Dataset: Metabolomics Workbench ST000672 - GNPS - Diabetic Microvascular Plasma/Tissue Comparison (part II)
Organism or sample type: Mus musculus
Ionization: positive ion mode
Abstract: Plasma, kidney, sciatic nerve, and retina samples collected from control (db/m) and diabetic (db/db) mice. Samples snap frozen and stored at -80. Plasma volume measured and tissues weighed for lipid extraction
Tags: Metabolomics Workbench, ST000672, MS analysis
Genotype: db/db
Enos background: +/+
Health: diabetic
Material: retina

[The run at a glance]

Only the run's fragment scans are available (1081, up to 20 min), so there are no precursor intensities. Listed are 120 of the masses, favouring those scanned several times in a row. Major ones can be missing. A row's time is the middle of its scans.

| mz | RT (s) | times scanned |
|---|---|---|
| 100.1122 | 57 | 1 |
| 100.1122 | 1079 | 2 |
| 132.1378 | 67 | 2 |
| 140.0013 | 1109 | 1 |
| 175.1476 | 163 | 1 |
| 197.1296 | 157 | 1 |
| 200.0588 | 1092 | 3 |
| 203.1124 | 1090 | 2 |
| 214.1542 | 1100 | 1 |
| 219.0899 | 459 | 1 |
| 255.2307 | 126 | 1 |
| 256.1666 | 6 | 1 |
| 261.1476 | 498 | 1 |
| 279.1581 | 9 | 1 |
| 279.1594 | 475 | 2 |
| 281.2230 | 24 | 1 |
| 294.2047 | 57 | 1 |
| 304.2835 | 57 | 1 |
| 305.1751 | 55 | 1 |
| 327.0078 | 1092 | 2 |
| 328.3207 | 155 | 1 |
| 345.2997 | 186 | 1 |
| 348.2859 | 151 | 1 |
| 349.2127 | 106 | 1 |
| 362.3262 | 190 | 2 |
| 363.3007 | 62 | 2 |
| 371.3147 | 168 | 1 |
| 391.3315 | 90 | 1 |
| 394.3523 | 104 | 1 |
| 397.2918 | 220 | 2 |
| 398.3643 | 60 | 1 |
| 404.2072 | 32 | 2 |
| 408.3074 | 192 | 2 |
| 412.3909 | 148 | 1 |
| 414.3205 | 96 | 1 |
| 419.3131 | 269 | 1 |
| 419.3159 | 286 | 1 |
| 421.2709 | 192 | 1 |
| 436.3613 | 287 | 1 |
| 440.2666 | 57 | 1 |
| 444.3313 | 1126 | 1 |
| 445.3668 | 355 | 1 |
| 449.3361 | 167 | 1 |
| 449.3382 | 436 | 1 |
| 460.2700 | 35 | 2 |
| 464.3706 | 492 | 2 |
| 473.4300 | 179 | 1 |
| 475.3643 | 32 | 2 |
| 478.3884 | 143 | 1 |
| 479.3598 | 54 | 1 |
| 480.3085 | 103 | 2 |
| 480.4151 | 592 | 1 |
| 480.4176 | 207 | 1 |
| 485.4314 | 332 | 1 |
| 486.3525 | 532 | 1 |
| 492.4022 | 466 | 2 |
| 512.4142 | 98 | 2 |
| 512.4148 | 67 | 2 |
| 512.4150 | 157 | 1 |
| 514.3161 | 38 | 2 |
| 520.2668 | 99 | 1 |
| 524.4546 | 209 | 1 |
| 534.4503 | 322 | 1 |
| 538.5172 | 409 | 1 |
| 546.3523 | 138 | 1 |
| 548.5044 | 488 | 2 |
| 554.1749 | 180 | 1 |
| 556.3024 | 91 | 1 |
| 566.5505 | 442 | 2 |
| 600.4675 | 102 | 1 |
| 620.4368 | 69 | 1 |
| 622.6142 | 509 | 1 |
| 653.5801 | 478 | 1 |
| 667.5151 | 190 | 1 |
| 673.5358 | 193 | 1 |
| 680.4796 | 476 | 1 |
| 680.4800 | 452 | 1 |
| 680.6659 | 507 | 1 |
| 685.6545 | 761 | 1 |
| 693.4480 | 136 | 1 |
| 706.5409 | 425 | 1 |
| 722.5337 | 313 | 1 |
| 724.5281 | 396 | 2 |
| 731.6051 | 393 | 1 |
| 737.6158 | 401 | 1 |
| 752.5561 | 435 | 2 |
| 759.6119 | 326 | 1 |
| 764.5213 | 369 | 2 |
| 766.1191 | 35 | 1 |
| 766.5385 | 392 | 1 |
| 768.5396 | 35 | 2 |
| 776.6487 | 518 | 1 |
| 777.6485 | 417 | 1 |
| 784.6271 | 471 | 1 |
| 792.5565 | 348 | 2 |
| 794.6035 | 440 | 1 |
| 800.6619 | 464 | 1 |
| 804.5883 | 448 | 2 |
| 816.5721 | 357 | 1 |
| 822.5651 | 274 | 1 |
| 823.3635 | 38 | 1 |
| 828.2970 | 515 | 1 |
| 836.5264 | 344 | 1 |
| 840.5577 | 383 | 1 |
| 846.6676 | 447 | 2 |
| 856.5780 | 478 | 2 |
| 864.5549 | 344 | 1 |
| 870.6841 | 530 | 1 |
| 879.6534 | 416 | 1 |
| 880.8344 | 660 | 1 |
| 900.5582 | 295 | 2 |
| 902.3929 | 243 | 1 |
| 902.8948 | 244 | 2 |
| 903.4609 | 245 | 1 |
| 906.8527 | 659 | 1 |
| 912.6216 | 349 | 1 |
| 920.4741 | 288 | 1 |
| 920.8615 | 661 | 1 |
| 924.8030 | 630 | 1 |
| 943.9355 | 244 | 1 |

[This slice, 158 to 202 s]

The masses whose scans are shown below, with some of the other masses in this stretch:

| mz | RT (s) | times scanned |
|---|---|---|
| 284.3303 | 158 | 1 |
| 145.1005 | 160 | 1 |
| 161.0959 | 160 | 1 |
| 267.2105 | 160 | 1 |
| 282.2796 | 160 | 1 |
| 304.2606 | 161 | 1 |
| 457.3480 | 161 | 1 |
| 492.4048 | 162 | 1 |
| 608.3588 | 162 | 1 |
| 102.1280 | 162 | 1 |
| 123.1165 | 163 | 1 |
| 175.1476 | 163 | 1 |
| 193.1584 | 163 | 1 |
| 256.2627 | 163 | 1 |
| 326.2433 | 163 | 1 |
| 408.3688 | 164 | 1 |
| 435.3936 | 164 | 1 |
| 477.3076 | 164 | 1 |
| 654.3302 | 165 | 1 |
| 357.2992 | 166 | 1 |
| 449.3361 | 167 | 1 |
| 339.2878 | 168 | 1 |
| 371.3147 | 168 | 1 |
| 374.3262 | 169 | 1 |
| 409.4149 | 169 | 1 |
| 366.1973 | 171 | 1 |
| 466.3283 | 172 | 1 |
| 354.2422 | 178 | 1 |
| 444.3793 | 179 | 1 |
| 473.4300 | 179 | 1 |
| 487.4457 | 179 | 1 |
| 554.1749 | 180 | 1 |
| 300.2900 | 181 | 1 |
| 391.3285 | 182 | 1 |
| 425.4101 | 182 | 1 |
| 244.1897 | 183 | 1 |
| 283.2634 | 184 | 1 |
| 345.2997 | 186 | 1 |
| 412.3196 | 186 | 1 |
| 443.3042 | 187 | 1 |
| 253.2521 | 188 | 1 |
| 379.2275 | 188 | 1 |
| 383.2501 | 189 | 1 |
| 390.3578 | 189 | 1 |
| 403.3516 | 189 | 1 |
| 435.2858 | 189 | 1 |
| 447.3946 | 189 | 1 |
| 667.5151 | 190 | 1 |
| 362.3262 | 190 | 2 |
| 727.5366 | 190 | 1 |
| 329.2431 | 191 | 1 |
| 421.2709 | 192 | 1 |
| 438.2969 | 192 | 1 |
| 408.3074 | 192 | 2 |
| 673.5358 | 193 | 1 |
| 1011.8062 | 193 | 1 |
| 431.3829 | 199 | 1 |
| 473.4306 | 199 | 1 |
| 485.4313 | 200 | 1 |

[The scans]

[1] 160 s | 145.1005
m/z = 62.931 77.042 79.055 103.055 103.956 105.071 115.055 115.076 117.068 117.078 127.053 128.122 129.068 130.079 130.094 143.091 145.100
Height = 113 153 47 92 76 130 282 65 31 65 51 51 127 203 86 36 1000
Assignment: Ion formula probably C11H13+. May be an in-source fragment.

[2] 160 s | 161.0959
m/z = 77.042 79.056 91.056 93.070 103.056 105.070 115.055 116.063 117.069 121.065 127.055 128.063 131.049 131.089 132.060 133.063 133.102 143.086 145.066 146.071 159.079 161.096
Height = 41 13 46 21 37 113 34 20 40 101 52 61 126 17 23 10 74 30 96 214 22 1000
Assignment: Ion formula probably C11H13O+. The call may need more than this one scan.
Fragment ions: 161.096 C11H13O+ precursor | 143.086 C11H11+ loss of H2O | 133.102 C10H13+ loss of CO | 131.049 C9H7O+ loss of C2H6 | 127.055 C10H7+ | 121.065 C8H9O+ loss of C3H4 | 117.069 C9H9+ loss of C2H4O | 115.055 C9H7+ loss of C2H6O | 105.070 C8H9+ loss of C3H4O | 93.070 C7H9+ loss of C4H4O

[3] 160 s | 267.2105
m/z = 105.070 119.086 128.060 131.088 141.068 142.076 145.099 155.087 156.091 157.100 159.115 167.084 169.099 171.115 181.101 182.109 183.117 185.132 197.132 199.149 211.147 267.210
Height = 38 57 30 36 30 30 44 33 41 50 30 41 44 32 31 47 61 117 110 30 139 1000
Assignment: The ion is C20H27+.

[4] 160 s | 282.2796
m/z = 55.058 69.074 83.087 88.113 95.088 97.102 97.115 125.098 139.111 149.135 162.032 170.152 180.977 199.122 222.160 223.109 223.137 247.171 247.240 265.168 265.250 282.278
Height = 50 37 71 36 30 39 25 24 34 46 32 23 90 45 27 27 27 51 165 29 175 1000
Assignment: The ion is C18H36NO+.

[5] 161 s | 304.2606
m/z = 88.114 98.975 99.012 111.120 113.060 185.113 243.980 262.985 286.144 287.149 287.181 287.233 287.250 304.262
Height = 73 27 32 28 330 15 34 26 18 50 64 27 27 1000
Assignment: The ion is C18H35NNaO+. Another ion of the same compound would help confirm this.

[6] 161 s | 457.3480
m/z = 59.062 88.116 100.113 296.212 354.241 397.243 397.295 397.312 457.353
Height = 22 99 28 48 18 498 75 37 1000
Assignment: Ion formula probably C24H50NaO6+. Another ion of the same compound would help confirm this.

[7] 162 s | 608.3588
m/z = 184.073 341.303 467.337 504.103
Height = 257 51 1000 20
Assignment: Ion formula probably C29H55NO10P+.
Fragment ions: 467.337 C27H47O6+ | 184.073 C5H15NO4P+

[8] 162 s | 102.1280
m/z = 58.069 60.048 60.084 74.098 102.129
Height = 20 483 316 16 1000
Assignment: Ion formula probably C6H16N+.

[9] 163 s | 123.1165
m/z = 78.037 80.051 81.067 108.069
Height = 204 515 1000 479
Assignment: Ion formula probably C9H15+. May be an in-source fragment.

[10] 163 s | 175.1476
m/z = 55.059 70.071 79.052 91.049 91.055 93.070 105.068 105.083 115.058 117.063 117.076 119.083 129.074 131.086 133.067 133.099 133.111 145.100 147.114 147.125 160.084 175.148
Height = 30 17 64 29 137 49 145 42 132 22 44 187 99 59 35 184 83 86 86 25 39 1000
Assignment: The ion is C13H19+. This scan alone may not settle the call.

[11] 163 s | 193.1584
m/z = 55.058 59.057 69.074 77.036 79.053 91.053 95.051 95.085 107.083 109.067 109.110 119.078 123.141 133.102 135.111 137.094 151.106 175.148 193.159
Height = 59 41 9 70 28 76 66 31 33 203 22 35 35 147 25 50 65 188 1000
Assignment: Ion C13H21O+, likely [M+H]+ of C13H20O; structure open.

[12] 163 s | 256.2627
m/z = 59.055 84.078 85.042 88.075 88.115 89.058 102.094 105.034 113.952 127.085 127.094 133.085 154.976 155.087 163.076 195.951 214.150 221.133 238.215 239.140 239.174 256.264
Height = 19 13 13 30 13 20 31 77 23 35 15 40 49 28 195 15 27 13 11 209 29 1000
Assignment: Ion formula probably C16H34NO+.

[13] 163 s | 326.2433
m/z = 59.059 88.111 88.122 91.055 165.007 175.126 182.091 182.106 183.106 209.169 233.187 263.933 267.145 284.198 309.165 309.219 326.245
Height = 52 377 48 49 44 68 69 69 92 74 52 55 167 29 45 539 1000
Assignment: Ion formula probably C17H32N3O3+.
Fragment ions: 326.245 C17H32N3O3+ precursor | 309.219 C17H29N2O3+ loss of NH3 | 284.198 C14H26N3O3+ loss of C3H6 | 233.187 C11H25N2O3+ loss of C6H7N | 182.106 C9H14N2O2+• | 88.111 C5H14N+

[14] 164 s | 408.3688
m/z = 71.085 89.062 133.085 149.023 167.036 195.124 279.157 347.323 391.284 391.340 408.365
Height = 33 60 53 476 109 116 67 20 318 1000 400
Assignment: Tentatively 2-[2-[2-(2-tetradecoxyethoxy)ethoxy]ethoxy]ethanol, CCCCCCCCCCCCCCOCCOCCOCCOCCO or a related isomer (C22H46O5, [M+NH4]+).

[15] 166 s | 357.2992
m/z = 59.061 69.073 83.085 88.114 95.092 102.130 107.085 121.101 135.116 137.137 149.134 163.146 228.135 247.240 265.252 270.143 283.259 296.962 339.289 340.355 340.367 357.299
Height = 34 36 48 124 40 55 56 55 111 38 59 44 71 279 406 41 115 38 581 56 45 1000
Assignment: Lipid MG 18:1 (C21H40O4, [M+H]+); chains and positions are not fixed. This scan alone may not settle the call.
Fragment ions: 357.299 C21H41O4+ precursor | 339.289 C21H39O3+ loss of H2O | 265.252 C18H33O+ loss of C3H8O3 | 135.116 C10H15+ | 121.101 C9H13+ | 107.085 C8H11+ | 83.085 C6H11+

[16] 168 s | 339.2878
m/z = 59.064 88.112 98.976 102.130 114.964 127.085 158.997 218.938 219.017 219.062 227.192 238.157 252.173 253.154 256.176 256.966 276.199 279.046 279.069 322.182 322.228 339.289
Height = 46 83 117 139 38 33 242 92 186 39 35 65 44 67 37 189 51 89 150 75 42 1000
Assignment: Ion formula probably C21H39O3+. This scan alone may not settle the call.

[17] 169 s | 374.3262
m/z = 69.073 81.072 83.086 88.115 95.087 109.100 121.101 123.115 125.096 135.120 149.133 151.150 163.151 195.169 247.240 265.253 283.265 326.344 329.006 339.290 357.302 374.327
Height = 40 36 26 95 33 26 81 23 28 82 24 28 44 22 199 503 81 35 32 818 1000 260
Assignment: Elutes with scan 15, and together they fit one molecule, C21H40O4, as [M+H]+ there and [M+NH4]+ here. Likely the lipid MG 18:1 (C21H40O4, [M+NH4]+).
Fragment ions: 374.327 C21H44NO4+ precursor | 357.302 C21H41O4+ loss of NH3 | 339.290 C21H39O3+ loss of H2O + NH3 | 265.253 C18H33O+ | 121.101 C9H13+

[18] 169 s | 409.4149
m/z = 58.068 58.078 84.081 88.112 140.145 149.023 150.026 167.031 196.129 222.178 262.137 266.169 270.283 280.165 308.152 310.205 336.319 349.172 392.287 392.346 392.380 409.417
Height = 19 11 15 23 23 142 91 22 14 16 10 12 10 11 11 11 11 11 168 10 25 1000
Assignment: By mass alone: 88.112 C5H14N+, 84.081 C5H10N+. No confident formula. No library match.

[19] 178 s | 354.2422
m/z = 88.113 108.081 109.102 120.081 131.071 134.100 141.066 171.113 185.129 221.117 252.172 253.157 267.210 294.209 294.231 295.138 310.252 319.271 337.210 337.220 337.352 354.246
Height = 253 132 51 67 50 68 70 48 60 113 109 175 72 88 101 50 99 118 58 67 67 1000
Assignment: Losses from the precursor: CO2 to 310.252. By mass alone: 131.071 C6H11O3+, 120.081 C8H10N+, 109.102 C8H13+, 108.081 C7H10N+, 88.113 C5H14N+. No confident formula. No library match.

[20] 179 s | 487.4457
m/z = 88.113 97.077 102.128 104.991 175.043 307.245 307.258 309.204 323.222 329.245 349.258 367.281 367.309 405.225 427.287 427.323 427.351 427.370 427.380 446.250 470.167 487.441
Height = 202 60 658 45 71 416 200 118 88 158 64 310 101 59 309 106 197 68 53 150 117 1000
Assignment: By mass alone: 102.128 C6H16N+, 88.113 C5H14N+. No confident formula. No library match.

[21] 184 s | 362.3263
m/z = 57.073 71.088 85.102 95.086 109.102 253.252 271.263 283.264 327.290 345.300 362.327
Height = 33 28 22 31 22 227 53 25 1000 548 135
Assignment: Likely the lipid MG 17:0 (C20H40O4, [M+NH4]+).
Fragment ions: 362.327 C20H44NO4+ precursor | 345.300 C20H41O4+ loss of NH3 | 327.290 C20H39O3+ loss of H2O + NH3 | 271.263 C17H35O2+ loss of C3H9NO2 | 253.252 C17H33O+

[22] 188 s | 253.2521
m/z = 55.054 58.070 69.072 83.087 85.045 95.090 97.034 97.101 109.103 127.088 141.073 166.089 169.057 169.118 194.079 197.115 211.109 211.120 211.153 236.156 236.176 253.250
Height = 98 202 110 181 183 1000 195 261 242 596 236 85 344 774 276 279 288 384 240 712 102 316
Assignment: Ion formula probably C17H33O+. May be an in-source fragment.

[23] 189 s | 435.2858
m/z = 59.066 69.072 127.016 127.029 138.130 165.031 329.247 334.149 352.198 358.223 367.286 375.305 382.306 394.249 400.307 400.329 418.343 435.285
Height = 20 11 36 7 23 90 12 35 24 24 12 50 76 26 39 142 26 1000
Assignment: Ion formula probably C22H44O6P+. Another ion of the same compound would help confirm this.

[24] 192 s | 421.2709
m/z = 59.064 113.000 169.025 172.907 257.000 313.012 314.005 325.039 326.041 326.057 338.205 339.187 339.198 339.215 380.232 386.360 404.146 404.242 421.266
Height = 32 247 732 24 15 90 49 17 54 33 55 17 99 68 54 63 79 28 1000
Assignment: Formula candidates: C21H42O6P+ 0.17. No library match.

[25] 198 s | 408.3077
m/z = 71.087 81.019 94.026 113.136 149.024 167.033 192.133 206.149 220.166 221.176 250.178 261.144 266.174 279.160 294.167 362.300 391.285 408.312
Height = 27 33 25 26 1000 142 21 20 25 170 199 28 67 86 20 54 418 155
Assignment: Ion C24H42NO4+, likely [M+NH4]+ of C24H38O4; structure open.
Fragment ions: 408.312 C24H42NO4+ precursor | 391.285 C24H39O4+ loss of NH3 | 279.160 C16H23O4+ | 266.174 C15H24NO3+ | 221.176 C14H23NO+• | 167.033 C8H7O4+ | 149.024 C8H5O3+

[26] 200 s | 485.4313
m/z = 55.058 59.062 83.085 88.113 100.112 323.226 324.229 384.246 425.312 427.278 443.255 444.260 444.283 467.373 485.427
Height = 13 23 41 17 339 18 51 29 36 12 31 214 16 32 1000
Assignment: By mass alone: 100.112 C6H14N+, 83.085 C6H11+. No confident formula. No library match.

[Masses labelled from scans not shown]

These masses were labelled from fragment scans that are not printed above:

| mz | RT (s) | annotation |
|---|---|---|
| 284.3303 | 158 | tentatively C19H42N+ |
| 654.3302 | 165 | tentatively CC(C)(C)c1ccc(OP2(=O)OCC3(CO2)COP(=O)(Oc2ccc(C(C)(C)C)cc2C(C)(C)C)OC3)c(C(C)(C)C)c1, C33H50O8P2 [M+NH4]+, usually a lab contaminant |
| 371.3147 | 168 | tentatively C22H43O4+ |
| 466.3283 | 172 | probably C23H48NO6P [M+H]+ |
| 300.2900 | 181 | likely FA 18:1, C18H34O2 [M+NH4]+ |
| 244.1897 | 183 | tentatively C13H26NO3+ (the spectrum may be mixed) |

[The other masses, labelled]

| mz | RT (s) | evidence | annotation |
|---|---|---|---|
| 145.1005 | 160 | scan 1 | tentatively C11H13+ |
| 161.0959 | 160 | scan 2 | tentatively C11H13O+ |
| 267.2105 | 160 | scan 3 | probably C20H27+ |
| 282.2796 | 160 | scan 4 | probably C18H36NO+ |
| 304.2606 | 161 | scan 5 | probably C18H35NNaO+ |
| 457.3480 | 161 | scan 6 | tentatively C24H50NaO6+ |
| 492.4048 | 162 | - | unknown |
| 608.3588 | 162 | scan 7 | tentatively C29H55NO10P+ |
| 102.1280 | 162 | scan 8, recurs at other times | tentatively C6H16N+ (perhaps background, or a peak's tail) |
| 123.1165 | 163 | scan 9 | tentatively C9H15+ |
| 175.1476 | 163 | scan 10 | probably C13H19+ |
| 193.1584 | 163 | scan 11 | probably C13H20O [M+H]+ |
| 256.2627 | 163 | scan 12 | tentatively C16H34NO+ |
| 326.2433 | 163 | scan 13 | tentatively C17H32N3O3+ |
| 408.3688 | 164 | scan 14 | tentatively 2-[2-[2-(2-tetradecoxyethoxy)ethoxy]ethoxy]ethanol or an isomer, C22H46O5 [M+NH4]+, usually a lab contaminant |
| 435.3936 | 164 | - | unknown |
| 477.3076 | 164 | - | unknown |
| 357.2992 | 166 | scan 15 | likely MG 18:1, C21H40O4 [M+H]+ |
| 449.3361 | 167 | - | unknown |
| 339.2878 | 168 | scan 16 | tentatively C21H39O3+ |
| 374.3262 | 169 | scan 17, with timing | probably [M+NH4]+ of the molecule that gives 357.2992 (likely MG 18:1) |
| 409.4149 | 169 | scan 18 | unknown |
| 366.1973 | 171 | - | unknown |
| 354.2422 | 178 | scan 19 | unknown |
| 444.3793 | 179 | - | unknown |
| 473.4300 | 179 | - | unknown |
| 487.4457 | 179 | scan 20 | unknown |
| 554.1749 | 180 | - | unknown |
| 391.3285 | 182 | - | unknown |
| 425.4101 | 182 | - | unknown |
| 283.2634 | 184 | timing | probably [M+H]+ of the molecule that gives 300.2900 (likely FA 18:1) |
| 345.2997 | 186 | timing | probably [M+H]+ of the molecule that gives 362.3262 (likely MG 17:0) |
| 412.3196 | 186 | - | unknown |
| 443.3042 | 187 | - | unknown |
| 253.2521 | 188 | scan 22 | tentatively C17H33O+ |
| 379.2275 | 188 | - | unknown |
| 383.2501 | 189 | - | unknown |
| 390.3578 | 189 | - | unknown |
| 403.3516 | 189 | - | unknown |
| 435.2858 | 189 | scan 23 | tentatively C22H44O6P+ |
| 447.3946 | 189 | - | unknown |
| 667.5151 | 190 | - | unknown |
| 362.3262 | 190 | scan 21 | likely MG 17:0, C20H40O4 [M+NH4]+ |
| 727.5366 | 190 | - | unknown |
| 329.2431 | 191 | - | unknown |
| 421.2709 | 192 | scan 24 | unknown |
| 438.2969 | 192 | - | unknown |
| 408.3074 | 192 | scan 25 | probably C24H38O4 [M+NH4]+ |
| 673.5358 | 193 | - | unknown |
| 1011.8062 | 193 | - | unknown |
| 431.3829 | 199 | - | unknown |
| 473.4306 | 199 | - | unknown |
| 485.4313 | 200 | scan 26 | unknown |

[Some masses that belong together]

- At 166 s, 2 masses probably come from one molecule, likely MG 18:1 (C21H40O4): 357.2992 [M+H]+ and 374.3262 [M+NH4]+.
- At 181 s, 2 masses probably come from one molecule, likely FA 18:1 (C18H34O2): 300.2900 [M+NH4]+ and 283.2634 [M+H]+.
- At 190 s, 2 masses probably come from one molecule, likely MG 17:0 (C20H40O4): 362.3262 [M+NH4]+ and 345.2997 [M+H]+.